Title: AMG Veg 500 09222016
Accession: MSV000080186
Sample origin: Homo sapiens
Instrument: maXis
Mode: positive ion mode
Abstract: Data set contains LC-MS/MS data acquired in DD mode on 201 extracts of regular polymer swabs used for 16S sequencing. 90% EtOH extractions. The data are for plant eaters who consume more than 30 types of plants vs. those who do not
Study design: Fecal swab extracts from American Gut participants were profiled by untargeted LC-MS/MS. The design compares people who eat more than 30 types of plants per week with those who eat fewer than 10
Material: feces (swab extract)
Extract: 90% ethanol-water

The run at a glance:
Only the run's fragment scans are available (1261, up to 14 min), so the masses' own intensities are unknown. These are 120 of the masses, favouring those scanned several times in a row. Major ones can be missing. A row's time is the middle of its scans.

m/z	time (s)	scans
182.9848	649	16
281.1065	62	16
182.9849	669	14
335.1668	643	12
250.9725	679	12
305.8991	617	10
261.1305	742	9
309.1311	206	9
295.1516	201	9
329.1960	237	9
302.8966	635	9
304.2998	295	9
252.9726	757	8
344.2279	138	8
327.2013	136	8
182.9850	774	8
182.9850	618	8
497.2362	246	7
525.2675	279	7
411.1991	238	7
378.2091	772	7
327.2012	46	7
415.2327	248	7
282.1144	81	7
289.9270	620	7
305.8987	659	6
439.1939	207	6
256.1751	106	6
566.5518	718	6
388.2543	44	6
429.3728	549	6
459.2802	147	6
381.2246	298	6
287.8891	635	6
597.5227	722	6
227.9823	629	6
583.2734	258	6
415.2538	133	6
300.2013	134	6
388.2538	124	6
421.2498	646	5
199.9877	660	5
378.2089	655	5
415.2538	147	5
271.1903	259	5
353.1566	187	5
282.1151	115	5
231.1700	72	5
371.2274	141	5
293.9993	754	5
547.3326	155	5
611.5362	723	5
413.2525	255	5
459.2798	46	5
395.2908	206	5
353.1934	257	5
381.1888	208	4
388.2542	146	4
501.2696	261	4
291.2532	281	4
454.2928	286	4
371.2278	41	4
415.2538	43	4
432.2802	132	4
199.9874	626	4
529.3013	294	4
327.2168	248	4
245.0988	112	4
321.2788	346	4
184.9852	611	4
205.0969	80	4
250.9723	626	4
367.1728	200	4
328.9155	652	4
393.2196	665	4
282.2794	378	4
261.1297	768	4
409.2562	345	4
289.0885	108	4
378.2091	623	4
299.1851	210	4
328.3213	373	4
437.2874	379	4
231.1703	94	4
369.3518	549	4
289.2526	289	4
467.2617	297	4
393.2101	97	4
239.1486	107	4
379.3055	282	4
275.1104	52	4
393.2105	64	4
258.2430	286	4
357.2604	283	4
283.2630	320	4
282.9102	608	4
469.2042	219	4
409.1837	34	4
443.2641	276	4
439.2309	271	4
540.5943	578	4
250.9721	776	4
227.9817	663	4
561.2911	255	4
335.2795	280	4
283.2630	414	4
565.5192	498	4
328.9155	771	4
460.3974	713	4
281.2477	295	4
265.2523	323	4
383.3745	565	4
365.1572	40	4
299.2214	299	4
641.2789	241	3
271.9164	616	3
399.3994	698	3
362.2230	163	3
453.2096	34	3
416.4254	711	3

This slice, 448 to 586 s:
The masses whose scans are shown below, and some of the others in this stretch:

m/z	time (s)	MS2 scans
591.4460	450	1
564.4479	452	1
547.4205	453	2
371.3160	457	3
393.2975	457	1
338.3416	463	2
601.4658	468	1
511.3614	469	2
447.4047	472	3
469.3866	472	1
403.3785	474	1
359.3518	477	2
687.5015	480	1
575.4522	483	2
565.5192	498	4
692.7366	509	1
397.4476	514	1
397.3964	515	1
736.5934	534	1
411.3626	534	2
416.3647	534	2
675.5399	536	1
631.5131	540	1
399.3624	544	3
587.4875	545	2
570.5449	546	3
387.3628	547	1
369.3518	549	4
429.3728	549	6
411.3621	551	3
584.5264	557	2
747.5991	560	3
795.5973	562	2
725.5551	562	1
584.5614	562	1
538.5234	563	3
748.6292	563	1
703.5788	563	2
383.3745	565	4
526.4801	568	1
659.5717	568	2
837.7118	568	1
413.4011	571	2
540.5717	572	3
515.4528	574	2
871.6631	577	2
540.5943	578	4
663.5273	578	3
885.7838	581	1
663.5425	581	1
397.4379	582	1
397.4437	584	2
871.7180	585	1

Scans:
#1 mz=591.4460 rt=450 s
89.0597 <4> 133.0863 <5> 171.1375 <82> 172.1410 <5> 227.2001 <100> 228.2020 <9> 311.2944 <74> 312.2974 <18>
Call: [M+H]+ of C32H62O9; probably CCCCCCCCCCCC(=O)OCCOCCOCCOCCOCCOCCOC(=O)CCCCCCC or a near isomer. (p = 0.70).
Peak assignments:
- 171.1375 C10H19O2+
- 227.2001 C14H27O2+

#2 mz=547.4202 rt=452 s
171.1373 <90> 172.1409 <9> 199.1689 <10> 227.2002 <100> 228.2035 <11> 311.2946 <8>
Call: [M+H]+ of C30H58O8; a weak lead is CCCCCCCCCCCC(=O)OCCOCCOCCOCCOCCOC(=O)CCCCCCC or something close to it. (p = 0.70).
Peak assignments:
- 171.1373 C10H19O2+
- 199.1689 C12H23O2+
- 227.2002 C14H27O2+

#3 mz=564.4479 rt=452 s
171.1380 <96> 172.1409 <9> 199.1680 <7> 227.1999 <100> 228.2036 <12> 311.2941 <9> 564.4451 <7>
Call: Comes out with scan 2, and the two masses fit one molecule, C30H58O8, as [M+H]+ there and [M+NH4]+ here. [M+NH4]+ of C30H58O8; a weak lead is CCCCCCCCCCCC(=O)OCCOCCOCCOCCOCCOC(=O)CCCCCCC or something close to it. (p = 0.57). Likely class: Glycerolipids.
Peak assignments:
- 171.1380 C10H19O2+
- 199.1680 C12H23O2+
- 227.1999 C14H27O2+
- 311.2941 C20H39O2+
- 564.4451 precursor

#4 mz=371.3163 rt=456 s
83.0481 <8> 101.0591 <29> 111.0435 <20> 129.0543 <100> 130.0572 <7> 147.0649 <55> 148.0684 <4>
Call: Formula C22H42O4, ion [M+H]+. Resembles Di(2-ethylhexyl) adipate (CCCCC(CC)COC(=O)CCCCC(=O)OCC(CC)CCCC) but not peak for peak; possibly an isomer.
Peak assignments:
- 101.0591 C5H9O2+
- 111.0435 C6H7O2+
- 129.0543 C6H9O3+
- 147.0649 C6H11O4+

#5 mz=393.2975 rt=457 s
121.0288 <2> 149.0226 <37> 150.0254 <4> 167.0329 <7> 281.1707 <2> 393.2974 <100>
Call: Comes out with scan 4, and the two masses fit one molecule, C22H42O4, as [M+H]+ there and [M+Na]+ here. So this ion is probably C22H42NaO4+.

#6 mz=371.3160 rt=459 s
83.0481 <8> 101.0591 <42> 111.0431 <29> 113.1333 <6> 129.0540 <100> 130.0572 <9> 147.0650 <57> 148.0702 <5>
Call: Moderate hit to Di(2-ethylhexyl) adipate, CCCCC(CC)COC(=O)CCCCC(=O)OCC(CC)CCCC; C22H42O4 as [M+H]+. The formula is firmer than the structure.
Peak assignments:
- 83.0481 C5H7O+
- 101.0591 C5H9O2+
- 111.0431 C6H7O2+
- 129.0540 C6H9O3+
- 147.0650 C6H11O4+

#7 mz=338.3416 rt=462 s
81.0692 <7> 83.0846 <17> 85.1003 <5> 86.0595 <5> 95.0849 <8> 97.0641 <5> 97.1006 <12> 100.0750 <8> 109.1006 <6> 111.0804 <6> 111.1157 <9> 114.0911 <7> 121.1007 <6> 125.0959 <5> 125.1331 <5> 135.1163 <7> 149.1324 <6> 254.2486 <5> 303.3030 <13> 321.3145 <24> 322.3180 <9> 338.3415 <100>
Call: Ion C22H44NO+, likely [M+H]+ of C22H43NO; structure open. (p = 0.97).
Peak assignments:
- 81.0692 C6H9+
- 83.0846 C6H11+
- 85.1003 C6H13+
- 86.0595 C4H8NO+
- 95.0849 C7H11+
- 97.0641 C6H9O+
- 97.1006 C7H13+
- 100.0750 C5H10NO+
- 109.1006 C8H13+
- 111.0804 C7H11O+
- 111.1157 C8H15+
- 114.0911 C6H12NO+
- 121.1007 C9H13+
- 125.0959 C8H13O+
- 135.1163 C10H15+
- 149.1324 C11H17+
- 303.3030 C22H39+ (H2O + NH3 lost)
- 321.3145 C22H41O+ (NH3 lost)
- 338.3415 precursor

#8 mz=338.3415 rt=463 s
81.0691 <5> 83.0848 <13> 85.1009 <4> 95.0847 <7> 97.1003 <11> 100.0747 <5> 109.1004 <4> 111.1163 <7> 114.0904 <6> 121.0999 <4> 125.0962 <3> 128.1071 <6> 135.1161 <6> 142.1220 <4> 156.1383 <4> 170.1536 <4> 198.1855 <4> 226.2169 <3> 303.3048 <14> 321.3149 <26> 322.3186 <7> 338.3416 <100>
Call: Tentatively the lipid FA 22:1 amide (C22H43NO, [M+H]+). (p = 0.51).
Peak assignments:
- 81.0691 C6H9+
- 83.0848 C6H11+
- 85.1009 C6H13+
- 95.0847 C7H11+
- 97.1003 C7H13+
- 100.0747 C5H10NO+
- 109.1004 C8H13+
- 111.1163 C8H15+
- 114.0904 C6H12NO+
- 121.0999 C9H13+
- 125.0962 C8H13O+
- 128.1071 C7H14NO+
- 135.1161 C10H15+
- 142.1220 C8H16NO+
- 156.1383 C9H18NO+
- 170.1536 C10H20NO+
- 321.3149 C22H41O+ (NH3 lost)
- 338.3416 precursor

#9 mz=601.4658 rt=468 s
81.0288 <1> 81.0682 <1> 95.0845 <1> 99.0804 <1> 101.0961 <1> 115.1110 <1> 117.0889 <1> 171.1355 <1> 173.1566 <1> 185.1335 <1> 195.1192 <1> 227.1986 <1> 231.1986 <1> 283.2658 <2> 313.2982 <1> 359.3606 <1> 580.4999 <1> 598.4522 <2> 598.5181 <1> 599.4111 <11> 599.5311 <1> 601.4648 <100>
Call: Low-mass fragments fit 115.1110 C7H15O+, 101.0961 C6H13O+, 99.0804 C6H11O+, 95.0845 C7H11+. No formula scored well. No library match.

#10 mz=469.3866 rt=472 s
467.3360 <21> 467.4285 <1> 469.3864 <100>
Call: Composition C26H54NaO5+; not identified further. This ion alone may not settle the call.

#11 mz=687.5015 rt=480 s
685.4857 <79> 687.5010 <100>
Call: Ion C36H72NaO10+, likely [M+Na]+ of C36H72O10; structure open.

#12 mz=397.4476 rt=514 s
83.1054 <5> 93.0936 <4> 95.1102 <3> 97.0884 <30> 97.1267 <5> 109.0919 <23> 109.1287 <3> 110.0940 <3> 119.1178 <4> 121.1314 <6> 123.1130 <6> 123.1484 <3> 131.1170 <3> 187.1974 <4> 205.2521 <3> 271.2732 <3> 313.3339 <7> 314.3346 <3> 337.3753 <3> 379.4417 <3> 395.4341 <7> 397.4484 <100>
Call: Low-mass fragments fit 131.1170 C6H15N2O+, 119.1178 C5H15N2O+. No formula scored well. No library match.

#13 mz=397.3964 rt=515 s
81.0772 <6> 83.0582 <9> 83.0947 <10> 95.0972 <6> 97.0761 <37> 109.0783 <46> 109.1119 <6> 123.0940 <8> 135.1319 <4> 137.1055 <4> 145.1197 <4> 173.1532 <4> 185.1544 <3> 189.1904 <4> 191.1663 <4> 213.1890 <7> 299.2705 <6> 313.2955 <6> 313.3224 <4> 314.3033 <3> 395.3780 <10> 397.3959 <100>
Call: Low-mass fragments fit 173.1532 C10H21O2+, 97.0761 C5H9N2+. No formula scored well. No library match.

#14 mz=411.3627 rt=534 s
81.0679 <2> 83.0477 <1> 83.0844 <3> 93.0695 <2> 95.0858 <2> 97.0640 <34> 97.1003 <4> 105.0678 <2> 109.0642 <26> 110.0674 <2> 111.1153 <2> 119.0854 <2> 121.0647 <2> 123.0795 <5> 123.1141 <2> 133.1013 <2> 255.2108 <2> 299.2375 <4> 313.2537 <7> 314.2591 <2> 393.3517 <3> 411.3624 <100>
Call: Ion C29H47O+, likely [M+H]+ of C29H46O; structure open. (p = 0.96). Likely class: Steroids and steroid derivatives.
Peak assignments:
- 83.0844 C6H11+
- 93.0695 C7H9+
- 95.0858 C7H11+
- 97.0640 C6H9O+
- 97.1003 C7H13+
- 109.0642 C7H9O+
- 119.0854 C9H11+
- 121.0647 C8H9O+
- 123.0795 C8H11O+
- 133.1013 C10H13+
- 411.3624 precursor
Ranked candidates for C29H46O [M+H]+:
- Stigmasta-4,22-dien-3-one, CCC(C=CC(C)C1CCC2C3CCC4=CC(=O)CCC4(C)C3CCC12C)C(C)C 0.21
- C=C(CCC(C)C1CCC2C3CCC4=CC(=O)CCC4(C)C3CCC12C)C(C)CC 0.03
- none of these 0.76

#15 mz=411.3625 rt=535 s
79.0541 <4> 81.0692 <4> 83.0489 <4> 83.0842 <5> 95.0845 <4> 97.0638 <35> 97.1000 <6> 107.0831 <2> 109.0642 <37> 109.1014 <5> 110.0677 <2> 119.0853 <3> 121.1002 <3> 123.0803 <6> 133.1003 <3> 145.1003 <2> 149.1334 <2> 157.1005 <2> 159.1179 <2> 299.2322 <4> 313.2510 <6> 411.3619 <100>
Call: Ion C29H47O+, likely [M+H]+ of C29H46O; structure open. (p = 0.97).
Peak assignments:
- 79.0541 C6H7+
- 81.0692 C6H9+
- 83.0489 C5H7O+
- 83.0842 C6H11+
- 95.0845 C7H11+
- 97.0638 C6H9O+
- 97.1000 C7H13+
- 109.0642 C7H9O+
- 109.1014 C8H13+
- 119.0853 C9H11+
- 121.1002 C9H13+
- 123.0803 C8H11O+
- 133.1003 C10H13+
- 145.1003 C11H13+
- 157.1005 C12H13+
- 313.2510 C22H33O+ (C7H14 lost)
Ranked candidates for C29H46O [M+H]+:
- Stigmasta-4,22-dien-3-one, CCC(C=CC(C)C1CCC2C3CCC4=CC(=O)CCC4(C)C3CCC12C)C(C)C 0.21
- C=C(CCC(C)C1CCC2C3CCC4=CC(=O)CCC4(C)C3CCC12C)C(C)CC 0.03
- none of these 0.76

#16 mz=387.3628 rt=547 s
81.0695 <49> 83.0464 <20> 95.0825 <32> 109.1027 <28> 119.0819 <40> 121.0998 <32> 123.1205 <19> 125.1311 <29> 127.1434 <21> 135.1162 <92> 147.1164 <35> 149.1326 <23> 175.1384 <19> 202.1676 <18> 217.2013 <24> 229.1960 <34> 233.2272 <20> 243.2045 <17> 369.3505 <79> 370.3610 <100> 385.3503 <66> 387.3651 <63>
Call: Neutral losses: H2O to 369.3505. Low-mass fragments fit 147.1164 C11H15+, 135.1162 C10H15+, 81.0695 C6H9+. No formula scored well. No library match.

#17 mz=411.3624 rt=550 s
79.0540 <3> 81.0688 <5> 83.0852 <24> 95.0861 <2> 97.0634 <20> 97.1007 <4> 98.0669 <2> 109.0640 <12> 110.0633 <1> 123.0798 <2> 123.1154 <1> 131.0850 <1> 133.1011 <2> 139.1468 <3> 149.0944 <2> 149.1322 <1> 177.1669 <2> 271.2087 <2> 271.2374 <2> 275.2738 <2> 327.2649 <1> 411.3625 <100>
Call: Ion C29H47O+, likely [M+H]+ of C29H46O; structure open. (p = 0.95).
Peak assignments:
- 79.0540 C6H7+
- 81.0688 C6H9+
- 83.0852 C6H11+
- 95.0861 C7H11+
- 97.0634 C6H9O+
- 97.1007 C7H13+
- 109.0640 C7H9O+
- 123.0798 C8H11O+
- 123.1154 C9H15+
- 131.0850 C10H11+
- 133.1011 C10H13+
- 139.1468 C10H19+
- 149.1322 C11H17+
- 411.3625 precursor
Ranked candidates for C29H46O [M+H]+:
- Stigmasta-4,22-dien-3-one, CCC(C=CC(C)C1CCC2C3CCC4=CC(=O)CCC4(C)C3CCC12C)C(C)C 0.49
- C=C(C)C(C)(C)CCC(C)C1CCC2C3CCC4=CC(=O)CCC4(C)C3CCC12C 0.04
- CCC(=CCC(C)C)C(C)C1CCC2C3CCC4=CC(=O)CCC4(C)C3CCC12C 0.04
- none of these 0.43

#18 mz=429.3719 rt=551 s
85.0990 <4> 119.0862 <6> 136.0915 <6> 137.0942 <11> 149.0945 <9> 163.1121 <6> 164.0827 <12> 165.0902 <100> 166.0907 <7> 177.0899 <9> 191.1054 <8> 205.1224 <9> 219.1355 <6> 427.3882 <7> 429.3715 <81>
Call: Composition C29H49O2+; not identified further. (p = 0.99).
Peak assignments:
- 149.0945 C10H13O+
- 164.0827 C10H12O2+•
- 165.0902 C10H13O2+
- 177.0899 C11H13O2+
- 191.1054 C12H15O2+
- 429.3715 precursor

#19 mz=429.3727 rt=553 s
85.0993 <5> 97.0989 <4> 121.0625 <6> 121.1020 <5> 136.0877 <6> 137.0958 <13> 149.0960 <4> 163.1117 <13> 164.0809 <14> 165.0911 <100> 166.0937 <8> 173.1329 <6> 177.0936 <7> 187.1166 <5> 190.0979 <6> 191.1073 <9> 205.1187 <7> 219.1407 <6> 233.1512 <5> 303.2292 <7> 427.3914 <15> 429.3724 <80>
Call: Composition C29H49O2+; not identified further. (p = 0.99).
Peak assignments:
- 137.0958 C9H13O+
- 149.0960 C10H13O+
- 163.1117 C11H15O+
- 165.0911 C10H13O2+
- 429.3724 precursor

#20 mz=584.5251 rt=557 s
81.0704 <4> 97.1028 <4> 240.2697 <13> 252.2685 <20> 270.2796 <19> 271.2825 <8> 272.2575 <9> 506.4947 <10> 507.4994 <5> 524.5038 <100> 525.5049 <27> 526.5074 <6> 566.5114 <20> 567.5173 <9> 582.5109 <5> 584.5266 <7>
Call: Ion C35H70NO5+, likely [M+H]+ of C35H69NO5; structure open.

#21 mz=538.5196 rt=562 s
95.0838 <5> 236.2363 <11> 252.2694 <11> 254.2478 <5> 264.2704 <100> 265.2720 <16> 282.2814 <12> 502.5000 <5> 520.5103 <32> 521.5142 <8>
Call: Ion formula probably C34H68NO3+. The call may need more than this one scan.

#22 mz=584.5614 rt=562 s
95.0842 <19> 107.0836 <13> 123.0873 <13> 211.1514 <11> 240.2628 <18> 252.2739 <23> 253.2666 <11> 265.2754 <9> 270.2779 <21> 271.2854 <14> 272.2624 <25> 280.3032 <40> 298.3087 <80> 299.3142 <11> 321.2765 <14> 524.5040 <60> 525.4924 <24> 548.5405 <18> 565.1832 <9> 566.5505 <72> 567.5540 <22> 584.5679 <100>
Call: No formula scored well. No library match.

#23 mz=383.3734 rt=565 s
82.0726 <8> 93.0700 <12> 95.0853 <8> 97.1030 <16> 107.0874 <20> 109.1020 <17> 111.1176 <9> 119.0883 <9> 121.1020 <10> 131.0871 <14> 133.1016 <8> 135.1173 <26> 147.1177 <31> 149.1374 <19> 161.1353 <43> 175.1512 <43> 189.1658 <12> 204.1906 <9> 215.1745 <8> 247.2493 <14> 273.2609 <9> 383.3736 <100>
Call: Low-mass fragments fit 95.0853 C7H11+, 93.0700 C7H9+. No formula scored well. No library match.

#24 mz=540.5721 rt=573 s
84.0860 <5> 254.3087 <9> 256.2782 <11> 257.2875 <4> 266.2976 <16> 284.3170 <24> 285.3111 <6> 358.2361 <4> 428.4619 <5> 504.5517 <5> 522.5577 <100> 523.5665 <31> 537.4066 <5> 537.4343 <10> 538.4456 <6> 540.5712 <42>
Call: Ion formula probably C35H74NO2+. (p = 0.57).
Peak assignments:
- 522.5577 C35H72NO+ (H2O lost)
- 540.5712 precursor

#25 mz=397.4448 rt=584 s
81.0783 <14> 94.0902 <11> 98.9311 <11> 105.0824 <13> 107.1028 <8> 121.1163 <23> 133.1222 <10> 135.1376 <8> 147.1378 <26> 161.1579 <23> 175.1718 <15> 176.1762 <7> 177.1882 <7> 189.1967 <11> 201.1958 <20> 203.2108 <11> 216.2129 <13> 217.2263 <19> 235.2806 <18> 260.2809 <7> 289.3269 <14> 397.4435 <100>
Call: Low-mass fragments fit 147.1378 C8H19O2+, 133.1222 C7H17O2+. No formula scored well. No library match.

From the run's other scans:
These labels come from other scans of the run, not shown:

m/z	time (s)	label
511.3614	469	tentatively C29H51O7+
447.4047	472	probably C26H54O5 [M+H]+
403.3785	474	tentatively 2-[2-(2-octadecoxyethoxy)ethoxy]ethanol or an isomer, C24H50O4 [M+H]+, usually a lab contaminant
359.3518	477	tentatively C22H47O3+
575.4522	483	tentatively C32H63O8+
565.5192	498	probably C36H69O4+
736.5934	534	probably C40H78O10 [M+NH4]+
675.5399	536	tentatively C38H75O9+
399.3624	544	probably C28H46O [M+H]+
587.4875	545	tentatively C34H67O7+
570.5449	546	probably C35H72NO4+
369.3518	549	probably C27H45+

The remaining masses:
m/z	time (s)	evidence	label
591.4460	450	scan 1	likely CCCCCCCCCCCC(=O)OCCOCCOCCOCCOCCOCCOC(=O)CCCCCCC or an isomer, C32H62O9 [M+H]+, usually a lab contaminant
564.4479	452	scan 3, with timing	probably [M+NH4]+ of the molecule that gives 547.4205 (tentatively CCCCCCCCCCCC(=O)OCCOCCOCCOCCOCCOC(=O)CCCCCCC or an isomer), usually a lab contaminant
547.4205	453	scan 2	tentatively CCCCCCCCCCCC(=O)OCCOCCOCCOCCOCCOC(=O)CCCCCCC or an isomer, C30H58O8 [M+H]+, usually a lab contaminant
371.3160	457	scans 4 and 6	tentatively Di(2-ethylhexyl) adipate or an isomer, C22H42O4 [M+H]+, usually a lab contaminant
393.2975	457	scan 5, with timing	probably [M+Na]+ of the molecule that gives 371.3160 (tentatively Di(2-ethylhexyl) adipate or an isomer), usually a lab contaminant
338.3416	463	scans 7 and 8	tentatively FA 22:1 amide, C22H43NO [M+H]+, usually a lab contaminant
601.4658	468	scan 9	unknown
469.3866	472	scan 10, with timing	probably [M+Na]+ of the molecule that gives 447.4047 (C26H54O5)
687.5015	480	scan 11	probably C36H72O10 [M+Na]+
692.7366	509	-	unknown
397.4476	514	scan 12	unknown
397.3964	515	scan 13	unknown
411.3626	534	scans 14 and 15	probably C29H46O [M+H]+
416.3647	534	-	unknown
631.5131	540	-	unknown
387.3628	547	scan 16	unknown
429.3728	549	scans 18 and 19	C29H49O2+
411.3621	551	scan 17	probably C29H46O [M+H]+
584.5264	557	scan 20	probably C35H69NO5 [M+H]+
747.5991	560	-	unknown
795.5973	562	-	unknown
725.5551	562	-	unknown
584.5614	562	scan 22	unknown
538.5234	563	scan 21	tentatively C34H68NO3+
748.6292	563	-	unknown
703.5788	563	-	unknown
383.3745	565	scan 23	unknown
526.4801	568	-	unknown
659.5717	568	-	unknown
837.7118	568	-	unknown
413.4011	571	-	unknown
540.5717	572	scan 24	tentatively C35H74NO2+
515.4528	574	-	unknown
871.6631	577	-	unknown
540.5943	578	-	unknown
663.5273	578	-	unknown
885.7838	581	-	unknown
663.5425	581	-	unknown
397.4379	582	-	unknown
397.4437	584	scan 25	unknown
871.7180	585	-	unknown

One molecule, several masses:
- At 453 s, 2 masses probably come from one molecule, tentatively CCCCCCCCCCCC(=O)OCCOCCOCCOCCOCCOC(=O)CCCCCCC or an isomer (C30H58O8), usually a lab contaminant: 547.4205 [M+H]+ and 564.4479 [M+NH4]+.
- At 457 s, 2 masses probably come from one molecule, tentatively Di(2-ethylhexyl) adipate or an isomer (C22H42O4), usually a lab contaminant: 371.3160 [M+H]+ and 393.2975 [M+Na]+.
- At 472 s, 2 masses probably come from one molecule, C26H54O5: 447.4047 [M+H]+ and 469.3866 [M+Na]+.